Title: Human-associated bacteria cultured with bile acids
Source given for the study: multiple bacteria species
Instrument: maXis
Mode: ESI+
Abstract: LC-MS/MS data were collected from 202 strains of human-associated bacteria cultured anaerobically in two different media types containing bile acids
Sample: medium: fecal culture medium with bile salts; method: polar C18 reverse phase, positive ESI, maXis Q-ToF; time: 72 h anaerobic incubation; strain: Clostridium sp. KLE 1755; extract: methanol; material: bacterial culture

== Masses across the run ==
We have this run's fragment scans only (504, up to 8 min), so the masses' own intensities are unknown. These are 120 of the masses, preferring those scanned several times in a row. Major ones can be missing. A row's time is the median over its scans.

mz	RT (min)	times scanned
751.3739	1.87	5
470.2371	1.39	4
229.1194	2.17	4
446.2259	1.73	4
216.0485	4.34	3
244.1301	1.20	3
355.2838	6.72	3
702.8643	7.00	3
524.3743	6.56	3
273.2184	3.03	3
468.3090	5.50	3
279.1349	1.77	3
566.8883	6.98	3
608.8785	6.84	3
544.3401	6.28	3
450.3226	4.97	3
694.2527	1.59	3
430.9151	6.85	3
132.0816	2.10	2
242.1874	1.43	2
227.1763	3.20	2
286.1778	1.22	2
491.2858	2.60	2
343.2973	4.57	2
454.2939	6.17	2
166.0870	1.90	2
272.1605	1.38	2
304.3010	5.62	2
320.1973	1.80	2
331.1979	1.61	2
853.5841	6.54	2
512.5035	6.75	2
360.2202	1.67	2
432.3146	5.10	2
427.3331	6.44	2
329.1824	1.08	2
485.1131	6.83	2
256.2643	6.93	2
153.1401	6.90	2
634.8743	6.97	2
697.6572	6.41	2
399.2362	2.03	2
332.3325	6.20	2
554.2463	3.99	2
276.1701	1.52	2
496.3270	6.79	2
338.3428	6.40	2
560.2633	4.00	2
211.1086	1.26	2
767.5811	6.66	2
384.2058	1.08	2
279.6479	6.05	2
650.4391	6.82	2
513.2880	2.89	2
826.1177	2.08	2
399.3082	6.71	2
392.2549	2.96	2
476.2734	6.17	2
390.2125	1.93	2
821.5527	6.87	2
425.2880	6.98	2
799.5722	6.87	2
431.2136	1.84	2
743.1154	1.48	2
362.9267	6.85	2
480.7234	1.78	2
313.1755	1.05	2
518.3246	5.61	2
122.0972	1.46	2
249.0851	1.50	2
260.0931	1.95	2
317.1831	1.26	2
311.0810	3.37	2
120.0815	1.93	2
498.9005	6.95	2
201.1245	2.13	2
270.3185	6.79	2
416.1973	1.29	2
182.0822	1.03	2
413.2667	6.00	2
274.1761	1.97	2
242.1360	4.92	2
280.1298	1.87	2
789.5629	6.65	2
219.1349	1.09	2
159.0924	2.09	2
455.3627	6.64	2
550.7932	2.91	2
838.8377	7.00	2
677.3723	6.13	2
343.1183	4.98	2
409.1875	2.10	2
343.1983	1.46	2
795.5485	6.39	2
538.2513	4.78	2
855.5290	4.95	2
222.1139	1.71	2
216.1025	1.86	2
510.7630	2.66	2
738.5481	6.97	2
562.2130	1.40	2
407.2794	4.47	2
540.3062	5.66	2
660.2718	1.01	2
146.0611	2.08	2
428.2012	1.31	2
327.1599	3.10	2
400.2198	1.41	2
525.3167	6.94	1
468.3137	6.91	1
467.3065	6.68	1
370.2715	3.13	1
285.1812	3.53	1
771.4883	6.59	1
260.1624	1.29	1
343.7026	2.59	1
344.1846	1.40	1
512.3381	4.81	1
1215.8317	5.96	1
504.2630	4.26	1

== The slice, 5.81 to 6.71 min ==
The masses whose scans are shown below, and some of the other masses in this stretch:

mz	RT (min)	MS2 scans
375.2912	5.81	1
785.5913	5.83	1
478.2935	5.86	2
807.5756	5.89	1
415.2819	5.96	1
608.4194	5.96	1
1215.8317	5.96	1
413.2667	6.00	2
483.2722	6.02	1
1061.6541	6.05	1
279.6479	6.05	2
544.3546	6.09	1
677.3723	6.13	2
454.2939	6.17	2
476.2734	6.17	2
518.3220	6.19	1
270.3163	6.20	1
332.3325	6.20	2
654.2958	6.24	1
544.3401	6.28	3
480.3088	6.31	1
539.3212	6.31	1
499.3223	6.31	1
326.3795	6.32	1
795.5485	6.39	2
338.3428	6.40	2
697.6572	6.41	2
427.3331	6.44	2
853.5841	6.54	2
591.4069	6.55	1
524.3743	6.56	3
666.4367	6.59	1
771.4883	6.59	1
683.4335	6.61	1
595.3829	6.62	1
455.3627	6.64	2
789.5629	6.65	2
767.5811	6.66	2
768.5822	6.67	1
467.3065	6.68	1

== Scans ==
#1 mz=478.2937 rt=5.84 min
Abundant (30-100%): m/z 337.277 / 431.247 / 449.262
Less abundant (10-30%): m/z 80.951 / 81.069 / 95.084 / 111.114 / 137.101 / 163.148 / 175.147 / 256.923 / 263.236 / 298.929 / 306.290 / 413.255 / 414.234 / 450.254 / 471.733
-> Ion formula probably C23H45NO7P+.

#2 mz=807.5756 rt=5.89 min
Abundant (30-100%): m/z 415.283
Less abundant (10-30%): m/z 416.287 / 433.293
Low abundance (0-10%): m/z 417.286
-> Ion formula C48H80NaO8+; adduct and structure open. Estimated probability 0.97. Class: Steroids and steroid derivatives.

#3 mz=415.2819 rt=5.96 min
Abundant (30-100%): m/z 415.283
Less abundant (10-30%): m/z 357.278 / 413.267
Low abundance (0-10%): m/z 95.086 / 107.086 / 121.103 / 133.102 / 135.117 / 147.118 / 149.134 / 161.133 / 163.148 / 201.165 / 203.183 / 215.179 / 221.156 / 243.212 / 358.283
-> Deoxycholic acid, CC(CCC(=O)O)C1CCC2C3CCC4CC(O)CCC4(C)C3CC(O)C12C or a close isomer (C24H40O4, [M+Na]+).

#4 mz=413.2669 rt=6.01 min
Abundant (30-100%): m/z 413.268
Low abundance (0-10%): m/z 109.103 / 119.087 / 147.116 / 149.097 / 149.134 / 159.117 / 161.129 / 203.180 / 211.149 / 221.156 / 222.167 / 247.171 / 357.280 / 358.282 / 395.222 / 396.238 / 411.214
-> Ion formula C24H38NaO4+; adduct and structure open.

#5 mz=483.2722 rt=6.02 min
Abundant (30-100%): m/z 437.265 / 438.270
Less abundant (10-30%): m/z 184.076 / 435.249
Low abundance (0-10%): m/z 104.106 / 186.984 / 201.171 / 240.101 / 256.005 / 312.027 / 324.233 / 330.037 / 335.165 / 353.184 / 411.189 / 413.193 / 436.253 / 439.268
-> Mass differences fit CH2O2 to 437.265. Small ions: 104.106 C5H14NO+.

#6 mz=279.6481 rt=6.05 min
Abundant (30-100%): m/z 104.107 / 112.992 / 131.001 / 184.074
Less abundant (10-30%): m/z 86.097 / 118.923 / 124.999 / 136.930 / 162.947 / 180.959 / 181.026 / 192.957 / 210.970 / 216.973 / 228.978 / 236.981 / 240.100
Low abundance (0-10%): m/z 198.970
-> Unknown.

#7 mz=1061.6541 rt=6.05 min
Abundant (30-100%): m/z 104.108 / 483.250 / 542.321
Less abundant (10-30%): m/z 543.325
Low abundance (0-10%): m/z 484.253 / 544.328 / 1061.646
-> Ion formula probably C52H100N2NaO14P2+. Much of the strong signal is not assigned to this ion.

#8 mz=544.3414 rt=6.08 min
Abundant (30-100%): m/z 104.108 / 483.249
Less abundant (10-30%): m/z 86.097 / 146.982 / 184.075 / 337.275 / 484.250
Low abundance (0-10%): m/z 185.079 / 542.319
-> Ion formula C28H51NO7P+; adduct and structure open. Much of the strong signal is not assigned to this ion.

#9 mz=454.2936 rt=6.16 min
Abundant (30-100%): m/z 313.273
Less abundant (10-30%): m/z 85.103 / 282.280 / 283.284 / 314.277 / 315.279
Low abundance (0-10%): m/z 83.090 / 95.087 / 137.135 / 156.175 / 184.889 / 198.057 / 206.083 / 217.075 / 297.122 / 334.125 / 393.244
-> Fragments are those of a lysophosphatidylethanolamine. Mass fits LPE 16:0, C21H44NO7P, as [M+H]+. The spectrum gives chain length, not branching or attachment site.
Peak formulas, by exact mass: 313.273 C19H37O3+; 282.280 C18H36NO+; 156.175 C10H22N+

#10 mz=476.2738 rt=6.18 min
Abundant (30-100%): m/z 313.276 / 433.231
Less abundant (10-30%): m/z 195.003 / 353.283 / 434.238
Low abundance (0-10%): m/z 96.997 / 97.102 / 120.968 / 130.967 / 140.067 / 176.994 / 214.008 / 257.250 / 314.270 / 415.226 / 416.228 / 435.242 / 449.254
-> Comes out with scan 9, and the two masses fit one molecule, C21H44NO7P, as [M+H]+ there and [M+Na]+ here. A weak lead: LPE 16:0, C21H44NO7P, [M+Na]+. Estimated probability 0.58.
Peak formulas, by exact mass: 433.231 C19H39NaO7P+ (C2H5N lost); 353.283 C18H42O4P+; 314.270 C18H36NO3+; 214.008 C2H10NNaO7P+; 195.003 C3H9NaO6P+; 120.968 C2H2O4P+; 97.102 C7H13+

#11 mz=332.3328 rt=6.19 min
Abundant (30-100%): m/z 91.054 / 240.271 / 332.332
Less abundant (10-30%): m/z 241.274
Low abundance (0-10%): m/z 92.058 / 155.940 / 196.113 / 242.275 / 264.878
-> Likely Benzyl-dimethyl-tetradecylammonium, CCCCCCCCCCCCCC[N+](C)(C)Cc1ccccc1 or a close isomer (C23H42N, [M]+). Estimated probability 0.83. Class: Benzene and substituted derivatives. A better scan would help confirm this.
Peak formulas, by exact mass: 332.332 precursor; 91.054 C7H7+
Ranked candidates for C23H42N [M]+: Benzyl-dimethyl-tetradecylammonium, CCCCCCCCCCCCCC[N+](C)(C)Cc1ccccc1 35%; benzyl-dodecyl-methyl-propylazanium, CCCCCCCCCCCC[N+](C)(CCC)Cc1ccccc1 3%; not listed 62%

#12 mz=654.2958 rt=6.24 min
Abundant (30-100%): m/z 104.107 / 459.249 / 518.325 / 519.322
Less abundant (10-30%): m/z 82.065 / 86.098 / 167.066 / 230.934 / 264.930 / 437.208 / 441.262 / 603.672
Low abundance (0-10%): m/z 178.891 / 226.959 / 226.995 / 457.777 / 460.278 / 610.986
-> Small ions: 104.107 C5H14NO+, 82.065 C5H8N+. Commonly read as 104.107 (choline), though other structures fit.

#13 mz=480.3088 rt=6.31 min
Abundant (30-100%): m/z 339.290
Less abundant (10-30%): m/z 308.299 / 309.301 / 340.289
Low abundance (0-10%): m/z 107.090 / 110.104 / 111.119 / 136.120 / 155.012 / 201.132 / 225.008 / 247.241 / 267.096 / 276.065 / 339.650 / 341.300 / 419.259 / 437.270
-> LPE 18:1, C23H46NO7P, [M+H]+; lysophosphatidylethanolamine by its class-specific fragments.
Peak formulas, by exact mass: 339.290 C21H39O3+; 247.241 C18H31+

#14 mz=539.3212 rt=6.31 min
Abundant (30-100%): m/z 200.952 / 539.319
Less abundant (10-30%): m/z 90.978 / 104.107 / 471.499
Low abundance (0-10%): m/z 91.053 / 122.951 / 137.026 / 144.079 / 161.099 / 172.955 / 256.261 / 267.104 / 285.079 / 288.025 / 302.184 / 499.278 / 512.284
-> Small ions: 104.107 C5H14NO+, 91.053 C7H7+. Commonly read as 104.107 (choline), 91.053 (benzyl or tropylium), though other structures fit.

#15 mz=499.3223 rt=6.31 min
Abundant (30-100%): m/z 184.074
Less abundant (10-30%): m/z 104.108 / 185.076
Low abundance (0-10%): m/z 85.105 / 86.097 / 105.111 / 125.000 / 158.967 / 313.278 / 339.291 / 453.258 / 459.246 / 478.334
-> Small ions: 104.108 C5H14NO+, 86.097 C5H12N+. Commonly read as 104.108 (choline), though other structures fit.

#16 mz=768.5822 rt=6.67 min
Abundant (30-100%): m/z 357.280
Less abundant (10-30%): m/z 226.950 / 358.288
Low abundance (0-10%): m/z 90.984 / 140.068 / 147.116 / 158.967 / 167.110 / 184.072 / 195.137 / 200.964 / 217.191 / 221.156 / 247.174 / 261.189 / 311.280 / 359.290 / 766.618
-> Ion formula probably C48H79O7+. What was isolated is the M+1 isotope of that ion. Estimated probability 0.60.

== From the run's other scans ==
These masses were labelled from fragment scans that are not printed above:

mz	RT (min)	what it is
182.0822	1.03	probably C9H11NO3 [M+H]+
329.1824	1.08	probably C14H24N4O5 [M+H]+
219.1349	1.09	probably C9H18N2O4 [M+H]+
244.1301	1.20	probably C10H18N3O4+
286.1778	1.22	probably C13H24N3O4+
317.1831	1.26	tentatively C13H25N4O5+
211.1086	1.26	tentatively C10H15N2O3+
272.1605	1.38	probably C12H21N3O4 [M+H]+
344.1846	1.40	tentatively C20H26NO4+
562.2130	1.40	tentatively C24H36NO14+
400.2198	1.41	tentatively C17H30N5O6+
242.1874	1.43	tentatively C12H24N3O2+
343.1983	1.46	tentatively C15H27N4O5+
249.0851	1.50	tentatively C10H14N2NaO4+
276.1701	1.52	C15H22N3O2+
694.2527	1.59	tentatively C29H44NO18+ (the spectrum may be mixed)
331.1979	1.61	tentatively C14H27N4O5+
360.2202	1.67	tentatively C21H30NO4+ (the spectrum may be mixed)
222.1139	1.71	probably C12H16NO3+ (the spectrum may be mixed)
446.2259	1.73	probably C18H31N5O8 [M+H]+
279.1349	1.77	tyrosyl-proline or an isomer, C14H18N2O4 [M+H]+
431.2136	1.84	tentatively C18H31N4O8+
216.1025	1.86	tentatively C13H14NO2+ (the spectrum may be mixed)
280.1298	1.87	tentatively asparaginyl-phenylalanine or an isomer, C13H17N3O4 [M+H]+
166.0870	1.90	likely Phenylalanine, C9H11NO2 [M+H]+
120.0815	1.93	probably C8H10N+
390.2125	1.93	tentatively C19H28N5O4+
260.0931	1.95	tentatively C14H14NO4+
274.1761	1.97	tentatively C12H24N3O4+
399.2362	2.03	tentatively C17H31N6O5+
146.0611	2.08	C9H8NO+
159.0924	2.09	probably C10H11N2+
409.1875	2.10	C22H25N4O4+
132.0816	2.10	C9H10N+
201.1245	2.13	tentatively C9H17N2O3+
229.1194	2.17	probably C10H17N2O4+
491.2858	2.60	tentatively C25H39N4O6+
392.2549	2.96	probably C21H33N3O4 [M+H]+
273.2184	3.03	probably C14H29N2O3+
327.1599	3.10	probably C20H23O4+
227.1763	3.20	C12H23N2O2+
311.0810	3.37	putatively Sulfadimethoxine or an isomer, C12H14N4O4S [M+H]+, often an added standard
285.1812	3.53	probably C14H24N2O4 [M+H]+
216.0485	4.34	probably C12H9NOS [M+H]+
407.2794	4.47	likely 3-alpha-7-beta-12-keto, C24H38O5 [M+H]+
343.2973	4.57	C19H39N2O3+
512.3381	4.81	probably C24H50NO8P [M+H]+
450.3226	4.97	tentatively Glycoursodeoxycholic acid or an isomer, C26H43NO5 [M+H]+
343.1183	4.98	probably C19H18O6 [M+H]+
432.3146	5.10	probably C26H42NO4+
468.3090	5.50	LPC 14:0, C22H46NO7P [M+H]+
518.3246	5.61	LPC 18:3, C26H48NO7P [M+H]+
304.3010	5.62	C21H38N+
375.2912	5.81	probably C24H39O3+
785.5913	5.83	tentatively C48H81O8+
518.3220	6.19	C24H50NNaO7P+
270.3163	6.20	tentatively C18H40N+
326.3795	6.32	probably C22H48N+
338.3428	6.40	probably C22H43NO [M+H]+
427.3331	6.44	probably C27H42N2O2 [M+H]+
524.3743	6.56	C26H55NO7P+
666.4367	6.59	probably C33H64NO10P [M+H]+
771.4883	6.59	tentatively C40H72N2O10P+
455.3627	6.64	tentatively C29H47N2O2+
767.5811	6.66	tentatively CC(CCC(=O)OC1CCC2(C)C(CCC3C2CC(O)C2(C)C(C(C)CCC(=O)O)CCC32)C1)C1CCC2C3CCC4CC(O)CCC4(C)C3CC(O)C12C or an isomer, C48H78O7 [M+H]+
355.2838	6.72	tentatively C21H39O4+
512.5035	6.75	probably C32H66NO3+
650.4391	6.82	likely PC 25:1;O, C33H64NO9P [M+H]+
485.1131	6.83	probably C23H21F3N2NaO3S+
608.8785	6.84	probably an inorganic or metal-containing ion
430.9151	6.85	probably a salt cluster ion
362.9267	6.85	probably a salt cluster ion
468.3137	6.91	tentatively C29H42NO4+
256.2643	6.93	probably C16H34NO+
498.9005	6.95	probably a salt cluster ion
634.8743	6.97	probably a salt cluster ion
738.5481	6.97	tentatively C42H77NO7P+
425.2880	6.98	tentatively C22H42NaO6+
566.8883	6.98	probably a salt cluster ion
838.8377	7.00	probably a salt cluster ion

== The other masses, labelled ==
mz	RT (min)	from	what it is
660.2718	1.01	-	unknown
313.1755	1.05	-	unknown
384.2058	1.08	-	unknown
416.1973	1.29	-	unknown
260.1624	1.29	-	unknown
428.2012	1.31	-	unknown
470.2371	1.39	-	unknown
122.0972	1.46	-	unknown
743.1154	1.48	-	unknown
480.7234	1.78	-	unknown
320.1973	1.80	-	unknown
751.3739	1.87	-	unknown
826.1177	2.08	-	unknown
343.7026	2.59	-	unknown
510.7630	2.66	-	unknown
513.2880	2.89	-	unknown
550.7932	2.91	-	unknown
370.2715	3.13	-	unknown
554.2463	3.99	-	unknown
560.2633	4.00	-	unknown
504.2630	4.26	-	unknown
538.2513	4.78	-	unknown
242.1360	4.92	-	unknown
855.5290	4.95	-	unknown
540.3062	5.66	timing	probably [M+Na]+ of the molecule that gives 518.3246 (LPC 18:3)
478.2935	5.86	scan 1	tentatively C23H45NO7P+
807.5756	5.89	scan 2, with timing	probably [2M+Na]+ of the molecule that gives 415.2819 (likely Deoxycholic acid or an isomer)
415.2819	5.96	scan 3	likely Deoxycholic acid or an isomer, C24H40O4 [M+Na]+
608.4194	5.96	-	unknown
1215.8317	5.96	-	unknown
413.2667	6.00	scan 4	probably C24H38NaO4+
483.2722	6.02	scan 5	unknown
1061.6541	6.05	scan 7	tentatively C52H100N2NaO14P2+ (the spectrum may be mixed)
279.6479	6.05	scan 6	unknown
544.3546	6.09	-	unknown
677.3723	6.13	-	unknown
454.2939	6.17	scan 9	LPE 16:0, C21H44NO7P [M+H]+
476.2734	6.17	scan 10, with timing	probably [M+Na]+ of the molecule that gives 454.2939 (LPE 16:0)
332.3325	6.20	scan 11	likely Benzyl-dimethyl-tetradecylammonium or an isomer, C23H42N [M]+, usually a lab contaminant
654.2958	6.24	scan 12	unknown
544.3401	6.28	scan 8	probably C28H51NO7P+ (the spectrum may be mixed)
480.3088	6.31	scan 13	LPE 18:1, C23H46NO7P [M+H]+
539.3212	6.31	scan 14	unknown
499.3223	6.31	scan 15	unknown
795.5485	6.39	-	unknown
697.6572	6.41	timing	probably [2M+Na]+ of the molecule that gives 338.3428 (C22H43NO)
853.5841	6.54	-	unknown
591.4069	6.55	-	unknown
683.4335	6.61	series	probably an ethoxylated polymer, one of a series 44.026 Da apart in neutral mass
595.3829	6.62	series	probably an ethoxylated polymer, one of a series 44.026 Da apart in neutral mass
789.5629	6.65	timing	probably [M+Na]+ of the molecule that gives 767.5811 (C48H78O7)
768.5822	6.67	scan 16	perhaps an isotope peak of C48H79O7+
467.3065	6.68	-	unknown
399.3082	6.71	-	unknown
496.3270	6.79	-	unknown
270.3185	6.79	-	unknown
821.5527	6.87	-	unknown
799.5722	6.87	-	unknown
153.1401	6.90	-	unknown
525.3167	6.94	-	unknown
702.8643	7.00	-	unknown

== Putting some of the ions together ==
- At 5.61 min, 2 masses probably come from one molecule, LPC 18:3 (C26H48NO7P): 518.3246 [M+H]+ and 540.3062 [M+Na]+.
- At 5.96 min, 2 masses probably come from one molecule, likely Deoxycholic acid or an isomer (C24H40O4): 415.2819 [M+Na]+ and 807.5756 [2M+Na]+.
- At 6.17 min, 2 masses probably come from one molecule, LPE 16:0 (C21H44NO7P): 454.2939 [M+H]+ and 476.2734 [M+Na]+.
- At 6.40 min, 2 masses probably come from one molecule, C22H43NO: 338.3428 [M+H]+ and 697.6572 [2M+Na]+.
- At 6.66 min, 2 masses probably come from one molecule, tentatively CC(CCC(=O)OC1CCC2(C)C(CCC3C2CC(O)C2(C)C(C(C)CCC(=O)O)CCC32)C1)C1CCC2C3CCC4CC(O)CCC4(C)C3CC(O)C12C or an isomer (C48H78O7): 767.5811 [M+H]+ and 789.5629 [M+Na]+.